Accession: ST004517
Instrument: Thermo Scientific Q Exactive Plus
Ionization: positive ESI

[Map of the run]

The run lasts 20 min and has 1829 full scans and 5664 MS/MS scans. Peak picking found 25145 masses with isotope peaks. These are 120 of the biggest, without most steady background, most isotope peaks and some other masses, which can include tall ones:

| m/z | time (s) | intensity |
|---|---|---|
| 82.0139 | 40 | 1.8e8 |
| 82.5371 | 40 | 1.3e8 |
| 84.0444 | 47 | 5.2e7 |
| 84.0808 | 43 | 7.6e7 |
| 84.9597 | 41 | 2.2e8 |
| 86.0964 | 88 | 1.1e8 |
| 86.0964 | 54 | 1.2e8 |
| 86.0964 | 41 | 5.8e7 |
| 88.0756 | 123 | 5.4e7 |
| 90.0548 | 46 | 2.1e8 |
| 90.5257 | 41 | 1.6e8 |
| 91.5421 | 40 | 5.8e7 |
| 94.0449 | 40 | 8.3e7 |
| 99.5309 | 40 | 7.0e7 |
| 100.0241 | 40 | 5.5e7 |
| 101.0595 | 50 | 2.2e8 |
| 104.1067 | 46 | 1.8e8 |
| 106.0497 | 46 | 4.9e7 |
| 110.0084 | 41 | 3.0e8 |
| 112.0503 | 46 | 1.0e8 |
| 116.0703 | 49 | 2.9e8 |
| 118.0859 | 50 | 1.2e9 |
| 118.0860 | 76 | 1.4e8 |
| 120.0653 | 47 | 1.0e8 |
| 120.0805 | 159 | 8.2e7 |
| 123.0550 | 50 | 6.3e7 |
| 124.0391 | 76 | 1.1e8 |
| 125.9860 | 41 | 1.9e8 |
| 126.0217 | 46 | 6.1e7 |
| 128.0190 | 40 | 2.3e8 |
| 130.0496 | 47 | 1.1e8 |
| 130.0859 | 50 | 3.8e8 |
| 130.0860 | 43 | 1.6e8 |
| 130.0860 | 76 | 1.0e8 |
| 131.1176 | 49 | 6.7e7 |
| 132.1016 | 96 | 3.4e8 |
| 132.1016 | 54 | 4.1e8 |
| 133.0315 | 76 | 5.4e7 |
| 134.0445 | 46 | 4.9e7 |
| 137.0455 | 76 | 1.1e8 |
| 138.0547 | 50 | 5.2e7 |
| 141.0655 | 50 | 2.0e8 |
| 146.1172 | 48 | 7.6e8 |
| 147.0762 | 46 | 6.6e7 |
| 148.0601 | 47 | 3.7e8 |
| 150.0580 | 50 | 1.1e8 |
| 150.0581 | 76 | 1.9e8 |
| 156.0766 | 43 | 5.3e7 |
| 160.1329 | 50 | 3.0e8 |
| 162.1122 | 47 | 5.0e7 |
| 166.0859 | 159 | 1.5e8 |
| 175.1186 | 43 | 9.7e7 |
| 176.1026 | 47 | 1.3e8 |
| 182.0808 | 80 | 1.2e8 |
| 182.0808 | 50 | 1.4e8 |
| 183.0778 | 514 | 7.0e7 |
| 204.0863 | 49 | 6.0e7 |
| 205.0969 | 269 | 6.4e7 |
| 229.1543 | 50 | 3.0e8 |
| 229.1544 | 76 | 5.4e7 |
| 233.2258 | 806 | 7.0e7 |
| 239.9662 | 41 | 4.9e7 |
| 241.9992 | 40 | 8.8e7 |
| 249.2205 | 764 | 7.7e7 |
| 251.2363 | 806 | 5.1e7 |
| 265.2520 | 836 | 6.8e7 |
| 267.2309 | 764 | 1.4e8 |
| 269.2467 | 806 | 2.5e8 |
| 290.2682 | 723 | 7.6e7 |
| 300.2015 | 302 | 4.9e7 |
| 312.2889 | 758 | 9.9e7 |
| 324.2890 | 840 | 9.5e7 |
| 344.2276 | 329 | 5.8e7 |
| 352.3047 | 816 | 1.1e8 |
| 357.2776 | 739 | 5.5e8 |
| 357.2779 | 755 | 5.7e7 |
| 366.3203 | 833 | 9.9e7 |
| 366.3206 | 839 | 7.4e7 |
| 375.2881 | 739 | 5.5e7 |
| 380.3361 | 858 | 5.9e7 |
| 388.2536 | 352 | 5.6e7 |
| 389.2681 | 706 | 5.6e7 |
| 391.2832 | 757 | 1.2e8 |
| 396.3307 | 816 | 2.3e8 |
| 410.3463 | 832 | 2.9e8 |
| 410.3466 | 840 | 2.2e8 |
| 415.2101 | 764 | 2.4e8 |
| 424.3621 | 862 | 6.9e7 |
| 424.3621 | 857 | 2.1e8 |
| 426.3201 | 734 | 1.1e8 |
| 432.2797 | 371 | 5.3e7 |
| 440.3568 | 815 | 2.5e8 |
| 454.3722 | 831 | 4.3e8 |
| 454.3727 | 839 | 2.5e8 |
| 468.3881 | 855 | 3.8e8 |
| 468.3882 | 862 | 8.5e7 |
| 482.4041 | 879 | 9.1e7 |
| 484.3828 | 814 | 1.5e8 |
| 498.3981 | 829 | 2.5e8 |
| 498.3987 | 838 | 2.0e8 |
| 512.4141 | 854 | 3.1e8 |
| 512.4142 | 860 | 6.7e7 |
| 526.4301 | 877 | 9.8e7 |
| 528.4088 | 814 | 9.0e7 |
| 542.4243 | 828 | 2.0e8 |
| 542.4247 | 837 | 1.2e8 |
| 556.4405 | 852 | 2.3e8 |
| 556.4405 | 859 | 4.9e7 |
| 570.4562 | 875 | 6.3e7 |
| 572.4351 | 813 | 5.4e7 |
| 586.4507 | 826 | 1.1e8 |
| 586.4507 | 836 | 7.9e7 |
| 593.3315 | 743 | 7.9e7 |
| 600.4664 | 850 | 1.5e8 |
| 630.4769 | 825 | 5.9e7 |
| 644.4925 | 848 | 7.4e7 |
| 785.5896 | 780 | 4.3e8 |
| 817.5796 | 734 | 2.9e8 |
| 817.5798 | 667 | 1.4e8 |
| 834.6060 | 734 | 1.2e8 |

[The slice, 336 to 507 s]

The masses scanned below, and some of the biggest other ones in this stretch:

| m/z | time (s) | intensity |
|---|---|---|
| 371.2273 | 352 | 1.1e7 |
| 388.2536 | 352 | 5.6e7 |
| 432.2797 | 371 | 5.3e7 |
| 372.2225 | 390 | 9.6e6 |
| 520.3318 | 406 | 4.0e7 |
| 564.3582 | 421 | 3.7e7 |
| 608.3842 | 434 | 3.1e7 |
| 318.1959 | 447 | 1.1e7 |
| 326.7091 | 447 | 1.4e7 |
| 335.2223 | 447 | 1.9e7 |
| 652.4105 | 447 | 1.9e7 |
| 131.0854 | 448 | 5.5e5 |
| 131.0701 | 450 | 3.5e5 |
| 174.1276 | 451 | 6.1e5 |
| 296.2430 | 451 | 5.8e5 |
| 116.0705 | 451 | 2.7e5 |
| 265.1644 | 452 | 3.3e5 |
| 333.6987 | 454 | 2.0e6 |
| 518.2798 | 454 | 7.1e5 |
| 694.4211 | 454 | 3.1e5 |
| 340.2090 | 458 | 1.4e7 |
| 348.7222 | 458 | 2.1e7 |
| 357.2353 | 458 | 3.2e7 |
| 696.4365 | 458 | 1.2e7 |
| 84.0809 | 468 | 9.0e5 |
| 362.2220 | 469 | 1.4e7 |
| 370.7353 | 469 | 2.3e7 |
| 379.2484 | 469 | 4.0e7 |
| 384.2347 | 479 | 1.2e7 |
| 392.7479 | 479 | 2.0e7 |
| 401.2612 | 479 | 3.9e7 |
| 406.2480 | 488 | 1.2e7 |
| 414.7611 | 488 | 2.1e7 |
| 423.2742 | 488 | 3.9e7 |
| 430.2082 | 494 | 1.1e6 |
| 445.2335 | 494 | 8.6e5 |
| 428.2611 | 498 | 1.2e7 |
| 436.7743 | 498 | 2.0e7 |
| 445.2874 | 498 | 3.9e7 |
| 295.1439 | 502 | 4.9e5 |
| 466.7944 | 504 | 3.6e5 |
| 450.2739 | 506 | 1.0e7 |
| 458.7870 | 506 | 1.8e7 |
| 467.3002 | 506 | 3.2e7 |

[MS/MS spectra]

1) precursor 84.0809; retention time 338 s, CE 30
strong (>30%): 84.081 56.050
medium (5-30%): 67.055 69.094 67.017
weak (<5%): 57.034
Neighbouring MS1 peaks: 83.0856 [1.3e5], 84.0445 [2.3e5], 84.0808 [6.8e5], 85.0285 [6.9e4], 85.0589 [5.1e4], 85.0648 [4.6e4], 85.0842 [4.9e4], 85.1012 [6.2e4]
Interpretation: C5H10N+; most likely C5H9N as [M+H]+. No structure assigned.
Peak formulas, by exact mass: 84.081 C5H10N+ precursor; 67.055 C5H7+; 56.050 C3H6N+
Chance of each structure: Pentanenitrile, CCCCC#N as [M+H]+ 0.08; Prolinol, OCC1CCCN1 as [M+H-H2O]+ 0.03; other 0.89

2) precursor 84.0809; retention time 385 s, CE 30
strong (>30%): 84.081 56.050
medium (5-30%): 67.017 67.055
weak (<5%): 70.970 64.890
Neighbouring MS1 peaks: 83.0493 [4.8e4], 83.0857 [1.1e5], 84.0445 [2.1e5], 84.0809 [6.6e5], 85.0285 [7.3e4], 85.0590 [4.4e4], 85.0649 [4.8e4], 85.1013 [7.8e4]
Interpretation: Composition C5H10N+; not identified further. May be an in-source fragment.
Peak formulas, by exact mass: 84.081 C5H10N+ precursor; 67.055 C5H7+; 56.050 C3H6N+

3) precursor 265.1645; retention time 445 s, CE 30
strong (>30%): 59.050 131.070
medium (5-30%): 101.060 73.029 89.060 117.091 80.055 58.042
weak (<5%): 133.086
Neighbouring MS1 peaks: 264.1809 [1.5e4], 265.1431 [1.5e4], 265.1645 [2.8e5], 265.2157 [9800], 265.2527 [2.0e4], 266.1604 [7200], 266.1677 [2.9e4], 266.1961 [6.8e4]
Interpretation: Tentatively 18-Crown-6, C1COCCOCCOCCOCCOCCO1 (C12H24O6, [M+H]+). Likely class: Organooxygen compounds.
Peak formulas, by exact mass: 131.070 C6H11O3+; 117.091 C6H13O2+; 101.060 C5H9O2+; 89.060 C4H9O2+; 73.029 C3H5O2+; 59.050 C3H7O+
Chance of each structure for C12H24O6 [M+H]+: 18-Crown-6, C1COCCOCCOCCOCCOCCO1 0.61; 1,3,6,9,12,15-hexaoxacyclooctadecane, C1COCCOCCOCCOCCOCOC1 0.12; other 0.27

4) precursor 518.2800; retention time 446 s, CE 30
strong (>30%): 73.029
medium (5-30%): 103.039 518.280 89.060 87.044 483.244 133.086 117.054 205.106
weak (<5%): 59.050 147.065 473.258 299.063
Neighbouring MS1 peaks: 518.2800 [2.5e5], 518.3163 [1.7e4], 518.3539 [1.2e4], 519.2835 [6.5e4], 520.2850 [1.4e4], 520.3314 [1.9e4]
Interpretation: C21H44NO13+; most likely C21H40O13 as [M+NH4]+. No structure assigned. Likely class: Carboxylic acids and derivatives.
Peak formulas, by exact mass: 518.280 C21H44NO13+ precursor; 483.244 C21H39O12+; 473.258 C20H41O12+; 205.106 C9H17O5+; 147.065 C6H11O4+; 117.054 C5H9O3+; 103.039 C4H7O3+; 89.060 C4H9O2+; 87.044 C4H7O2+; 73.029 C3H5O2+; 59.050 C3H7O+
Chance of each structure for C21H40O13 [M+NH4]+: O=COCCOCCOCCOCCOCCOCCOCCOCCOCCOCC(=O)O (in silico) 0.12; COC(=O)COCCOCCOCCOCCOCCOCCOCCOCCOCC(=O)O 0.05; other 0.83

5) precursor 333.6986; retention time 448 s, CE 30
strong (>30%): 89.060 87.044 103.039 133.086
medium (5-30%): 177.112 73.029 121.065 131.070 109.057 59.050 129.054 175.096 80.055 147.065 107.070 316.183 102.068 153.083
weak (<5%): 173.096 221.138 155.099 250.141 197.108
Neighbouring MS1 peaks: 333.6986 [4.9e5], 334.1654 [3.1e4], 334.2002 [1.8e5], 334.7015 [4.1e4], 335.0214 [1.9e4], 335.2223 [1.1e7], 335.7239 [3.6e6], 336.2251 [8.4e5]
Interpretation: Low-mass fragments fit 131.070 C6H11O3+, 129.054 C6H9O3+, 121.065 C8H9O+, 107.070 C4H11O3+, 103.039 C4H7O3+, 89.060 C4H9O2+, 87.044 C4H7O2+, 73.029 C3H5O2+, 59.050 C3H7O+.

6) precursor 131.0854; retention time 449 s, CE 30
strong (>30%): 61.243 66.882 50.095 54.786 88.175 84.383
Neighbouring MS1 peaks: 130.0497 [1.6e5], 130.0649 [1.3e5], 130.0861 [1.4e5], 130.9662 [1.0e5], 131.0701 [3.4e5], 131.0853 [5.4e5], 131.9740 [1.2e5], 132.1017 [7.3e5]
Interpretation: Tentative composition C10H11+. May be an in-source fragment. Some main peaks are unassigned, so the spectrum may be mixed.

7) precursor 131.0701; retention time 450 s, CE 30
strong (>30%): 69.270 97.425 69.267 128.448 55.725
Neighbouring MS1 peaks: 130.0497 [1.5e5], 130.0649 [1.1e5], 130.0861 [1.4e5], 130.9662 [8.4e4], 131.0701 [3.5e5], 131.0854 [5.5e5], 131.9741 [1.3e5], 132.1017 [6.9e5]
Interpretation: Tentative composition C6H11O3+. This scan alone may not settle the call. Some main peaks are unassigned, so the spectrum may be mixed. The spectrum may be mixed.

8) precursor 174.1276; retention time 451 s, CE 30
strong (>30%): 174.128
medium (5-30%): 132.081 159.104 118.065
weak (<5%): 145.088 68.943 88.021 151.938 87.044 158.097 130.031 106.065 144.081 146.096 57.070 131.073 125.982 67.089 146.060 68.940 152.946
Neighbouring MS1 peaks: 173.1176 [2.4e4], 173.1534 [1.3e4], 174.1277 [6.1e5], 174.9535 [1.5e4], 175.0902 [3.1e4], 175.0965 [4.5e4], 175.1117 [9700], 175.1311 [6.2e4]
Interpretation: Tentatively 2,2,4-Trimethyl-1,2-dihydroquinoline, CC1=CC(C)(C)Nc2ccccc21 (C12H15N, [M+H]+).
Peak formulas, by exact mass: 174.128 C12H16N+ precursor; 159.104 C11H13N+•; 158.097 C11H12N+; 146.096 C10H12N+; 145.088 C10H11N+•; 144.081 C10H10N+; 132.081 C9H10N+; 118.065 C8H8N+; 106.065 C7H8N+; 57.070 C4H9+
Chance of each structure for C12H15N [M+H]+: 2,2,4-Trimethyl-1,2-dihydroquinoline, CC1=CC(C)(C)Nc2ccccc21 0.63; other 0.37

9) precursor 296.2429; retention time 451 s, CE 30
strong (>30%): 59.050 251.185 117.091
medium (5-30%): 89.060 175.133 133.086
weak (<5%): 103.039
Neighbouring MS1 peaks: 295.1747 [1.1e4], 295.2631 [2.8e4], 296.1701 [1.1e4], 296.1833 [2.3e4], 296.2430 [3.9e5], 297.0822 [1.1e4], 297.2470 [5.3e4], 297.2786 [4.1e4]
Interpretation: C14H34NO5+; most likely C14H30O5 as [M+NH4]+. No structure assigned.
Peak formulas, by exact mass: 251.185 C12H27O5+; 117.091 C6H13O2+; 103.039 C4H7O3+; 89.060 C4H9O2+; 59.050 C3H7O+
Chance of each structure for C14H30O5 [M+NH4]+: CCOCC(C)OCC(C)OCC(C)OCC(C)O 0.27; 2-[2-[2-(2-ethoxypropoxy)propoxy]propoxy]propan-1-ol, CCOC(C)COC(C)COC(C)COC(C)CO 0.08; CCOCCCOCCCOCCCOCCCO (in silico) 0.03; other 0.62

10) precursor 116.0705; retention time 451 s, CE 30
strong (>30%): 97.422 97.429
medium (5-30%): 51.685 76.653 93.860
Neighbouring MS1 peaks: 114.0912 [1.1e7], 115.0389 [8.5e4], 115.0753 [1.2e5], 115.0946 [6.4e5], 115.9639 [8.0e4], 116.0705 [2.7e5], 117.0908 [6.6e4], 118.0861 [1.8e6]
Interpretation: Composition C5H10NO2+; not identified further. May be an in-source fragment. Some main peaks are unassigned, so the spectrum may be mixed.

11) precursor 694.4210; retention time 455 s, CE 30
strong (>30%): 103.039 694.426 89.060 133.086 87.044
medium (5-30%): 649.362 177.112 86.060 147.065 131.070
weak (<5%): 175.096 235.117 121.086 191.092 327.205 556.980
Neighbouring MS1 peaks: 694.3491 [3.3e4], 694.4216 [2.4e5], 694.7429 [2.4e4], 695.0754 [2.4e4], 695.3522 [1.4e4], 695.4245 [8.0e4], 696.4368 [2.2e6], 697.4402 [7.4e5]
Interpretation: Precursor loses C2H7N to 649.362. Tentative formulas, best first: C30H64NO16+ 0.68. If C30H64NO16+: assigned ions: 649.362 C28H57O16+, 235.117 C10H19O6+, 191.092 C8H15O5+, 177.112 C8H17O4+, 175.096 C8H15O4+, 147.065 C6H11O4+, 131.070 C6H11O3+, 121.086 C5H13O3+, 103.039 C4H7O3+, 89.060 C4H9O2+, 87.044 C4H7O2+.

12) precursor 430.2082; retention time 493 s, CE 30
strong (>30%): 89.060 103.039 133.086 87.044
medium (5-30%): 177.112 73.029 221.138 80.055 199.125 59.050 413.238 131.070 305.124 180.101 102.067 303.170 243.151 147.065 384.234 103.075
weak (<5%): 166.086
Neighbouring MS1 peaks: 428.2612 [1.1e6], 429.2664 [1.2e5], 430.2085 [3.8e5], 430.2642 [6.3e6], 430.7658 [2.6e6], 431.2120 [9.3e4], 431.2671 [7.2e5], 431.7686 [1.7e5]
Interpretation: Low-mass fragments fit 147.065 C6H11O4+, 131.070 C6H11O3+, 103.075 C5H11O2+, 103.039 C4H7O3+, 89.060 C4H9O2+, 87.044 C4H7O2+, 73.029 C3H5O2+, 59.050 C3H7O+. Tentative formulas, best first: C20H32NO9+ 0.08. The spectrum may be mixed.

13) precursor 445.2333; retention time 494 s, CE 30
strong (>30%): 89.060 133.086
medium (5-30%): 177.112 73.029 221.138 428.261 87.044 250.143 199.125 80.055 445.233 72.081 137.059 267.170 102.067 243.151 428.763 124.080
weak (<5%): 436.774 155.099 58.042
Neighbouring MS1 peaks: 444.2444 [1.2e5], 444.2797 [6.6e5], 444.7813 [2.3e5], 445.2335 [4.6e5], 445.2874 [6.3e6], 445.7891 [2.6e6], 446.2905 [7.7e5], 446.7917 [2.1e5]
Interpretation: Tentatively JBIR-94, COc1cc(CCC(=O)NCCCCNC(=O)CCc2ccc(O)c(OC)c2)ccc1O or a related isomer (C24H32N2O6, [M+H]+). The spectrum may be mixed.
Peak formulas, by exact mass: 445.233 C24H33N2O6+ precursor; 267.170 C14H23N2O3+; 250.143 C14H20NO3+; 137.059 C8H9O2+; 87.044 C4H7O2+; 73.029 C3H5O2+; 72.081 C4H10N+
Chance of each structure for C24H32N2O6 [M+H]+: JBIR-94, COc1cc(CCC(=O)NCCCCNC(=O)CCc2ccc(O)c(OC)c2)ccc1O 0.41; COc1ccc(CCC(=O)NCCCCNC(=O)CCc2ccc(OC)c(O)c2)cc1O (in silico) 0.03; other 0.56

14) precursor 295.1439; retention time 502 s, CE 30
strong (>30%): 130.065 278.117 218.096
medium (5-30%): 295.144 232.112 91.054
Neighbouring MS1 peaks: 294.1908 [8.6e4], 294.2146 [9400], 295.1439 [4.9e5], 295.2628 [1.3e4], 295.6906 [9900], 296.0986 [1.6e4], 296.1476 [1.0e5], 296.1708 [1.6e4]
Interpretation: Tentative composition C18H19N2O2+.
Peak formulas, by exact mass: 295.144 C18H19N2O2+ precursor; 278.117 C18H16NO2+; 232.112 C17H14N+; 218.096 C16H12N+; 130.065 C9H8N+; 91.054 C7H7+

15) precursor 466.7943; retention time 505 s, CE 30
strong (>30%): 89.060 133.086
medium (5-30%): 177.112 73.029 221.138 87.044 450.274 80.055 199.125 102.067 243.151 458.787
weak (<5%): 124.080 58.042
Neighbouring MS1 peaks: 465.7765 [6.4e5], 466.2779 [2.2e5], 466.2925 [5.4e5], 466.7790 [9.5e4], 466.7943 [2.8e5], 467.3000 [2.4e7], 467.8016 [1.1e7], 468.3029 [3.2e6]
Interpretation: Low-mass fragments fit 89.060 C4H9O2+, 87.044 C4H7O2+, 73.029 C3H5O2+. The spectrum may be mixed.

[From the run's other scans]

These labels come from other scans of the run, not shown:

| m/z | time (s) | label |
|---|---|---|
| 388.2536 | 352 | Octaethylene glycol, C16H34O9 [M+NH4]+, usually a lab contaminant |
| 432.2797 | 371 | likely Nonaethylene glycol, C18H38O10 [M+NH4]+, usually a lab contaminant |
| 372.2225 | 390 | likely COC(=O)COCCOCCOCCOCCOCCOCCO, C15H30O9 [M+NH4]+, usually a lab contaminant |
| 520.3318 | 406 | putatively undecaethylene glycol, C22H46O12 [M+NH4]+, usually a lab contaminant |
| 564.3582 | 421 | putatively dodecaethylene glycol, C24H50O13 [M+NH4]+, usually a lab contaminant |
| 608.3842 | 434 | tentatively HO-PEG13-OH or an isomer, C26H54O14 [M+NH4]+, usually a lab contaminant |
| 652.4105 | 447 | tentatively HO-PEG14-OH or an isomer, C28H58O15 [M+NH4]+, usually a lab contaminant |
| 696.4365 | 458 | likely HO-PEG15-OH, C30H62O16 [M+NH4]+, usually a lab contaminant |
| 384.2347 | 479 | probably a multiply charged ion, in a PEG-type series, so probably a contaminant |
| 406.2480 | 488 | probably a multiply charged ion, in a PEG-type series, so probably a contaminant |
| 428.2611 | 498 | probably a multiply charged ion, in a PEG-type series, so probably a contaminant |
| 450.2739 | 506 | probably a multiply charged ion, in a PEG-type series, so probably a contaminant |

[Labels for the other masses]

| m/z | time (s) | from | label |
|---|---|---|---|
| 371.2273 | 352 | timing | probably [M+H]+ of the molecule that gives 388.2536 (Octaethylene glycol), usually a lab contaminant |
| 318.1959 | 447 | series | likely a PEG-type polymer or detergent, in a series with steps of C2H4O |
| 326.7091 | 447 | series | likely a PEG-type polymer or detergent, in a series with steps of C2H4O |
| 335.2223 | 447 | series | likely a PEG-type polymer or detergent, in a series with steps of C2H4O |
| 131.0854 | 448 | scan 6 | tentatively C10H11+ (the spectrum may be mixed) |
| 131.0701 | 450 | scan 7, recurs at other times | tentatively C6H11O3+ (the spectrum may be mixed) (perhaps background, or a peak's tail) |
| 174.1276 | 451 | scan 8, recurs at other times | tentatively 2,2,4-Trimethyl-1,2-dihydroquinoline, C12H15N [M+H]+, usually a lab contaminant (perhaps background, or a peak's tail) |
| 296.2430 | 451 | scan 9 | probably C14H30O5 [M+NH4]+ |
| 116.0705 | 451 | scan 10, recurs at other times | probably C5H10NO2+ (the spectrum may be mixed) (perhaps background, or a peak's tail) |
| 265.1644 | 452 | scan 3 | tentatively 18-Crown-6, C12H24O6 [M+H]+, usually a lab contaminant |
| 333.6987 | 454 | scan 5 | unknown |
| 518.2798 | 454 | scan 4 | probably C21H40O13 [M+NH4]+ |
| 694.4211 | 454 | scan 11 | unknown |
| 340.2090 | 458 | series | likely a PEG-type polymer or detergent, in a series with steps of C2H4O |
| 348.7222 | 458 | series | likely a PEG-type polymer or detergent, in a series with steps of C2H4O |
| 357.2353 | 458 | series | likely a PEG-type polymer or detergent, in a series with steps of C2H4O |
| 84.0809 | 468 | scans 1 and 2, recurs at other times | probably C5H9N [M+H]+ (perhaps background, or a peak's tail) |
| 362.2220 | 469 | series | likely a PEG-type polymer or detergent, in a series with steps of C2H4O |
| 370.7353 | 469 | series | likely a PEG-type polymer or detergent, in a series with steps of C2H4O |
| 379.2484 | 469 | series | likely a PEG-type polymer or detergent, in a series with steps of C2H4O |
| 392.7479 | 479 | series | likely a PEG-type polymer or detergent, in a series with steps of C2H4O |
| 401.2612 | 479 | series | likely a PEG-type polymer or detergent, in a series with steps of C2H4O |
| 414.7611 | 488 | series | likely a PEG-type polymer or detergent, in a series with steps of C2H4O |
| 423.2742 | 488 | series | likely a PEG-type polymer or detergent, in a series with steps of C2H4O |
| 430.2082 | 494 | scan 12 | unknown |
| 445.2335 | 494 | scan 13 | tentatively JBIR-94 or an isomer, C24H32N2O6 [M+H]+ (the spectrum may be mixed) |
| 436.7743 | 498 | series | likely a PEG-type polymer or detergent, in a series with steps of C2H4O |
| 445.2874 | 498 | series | likely a PEG-type polymer or detergent, in a series with steps of C2H4O |
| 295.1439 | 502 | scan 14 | tentatively C18H19N2O2+ |
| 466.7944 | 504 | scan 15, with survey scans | probably an isotope peak of 466.2926 |
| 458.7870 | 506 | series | likely a PEG-type polymer or detergent, in a series with steps of C2H4O |
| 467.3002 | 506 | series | likely a PEG-type polymer or detergent, in a series with steps of C2H4O |

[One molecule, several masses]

- At 352 s, 2 masses probably come from one molecule, Octaethylene glycol (C16H34O9), usually a lab contaminant: 388.2536 [M+NH4]+ and 371.2273 [M+H]+.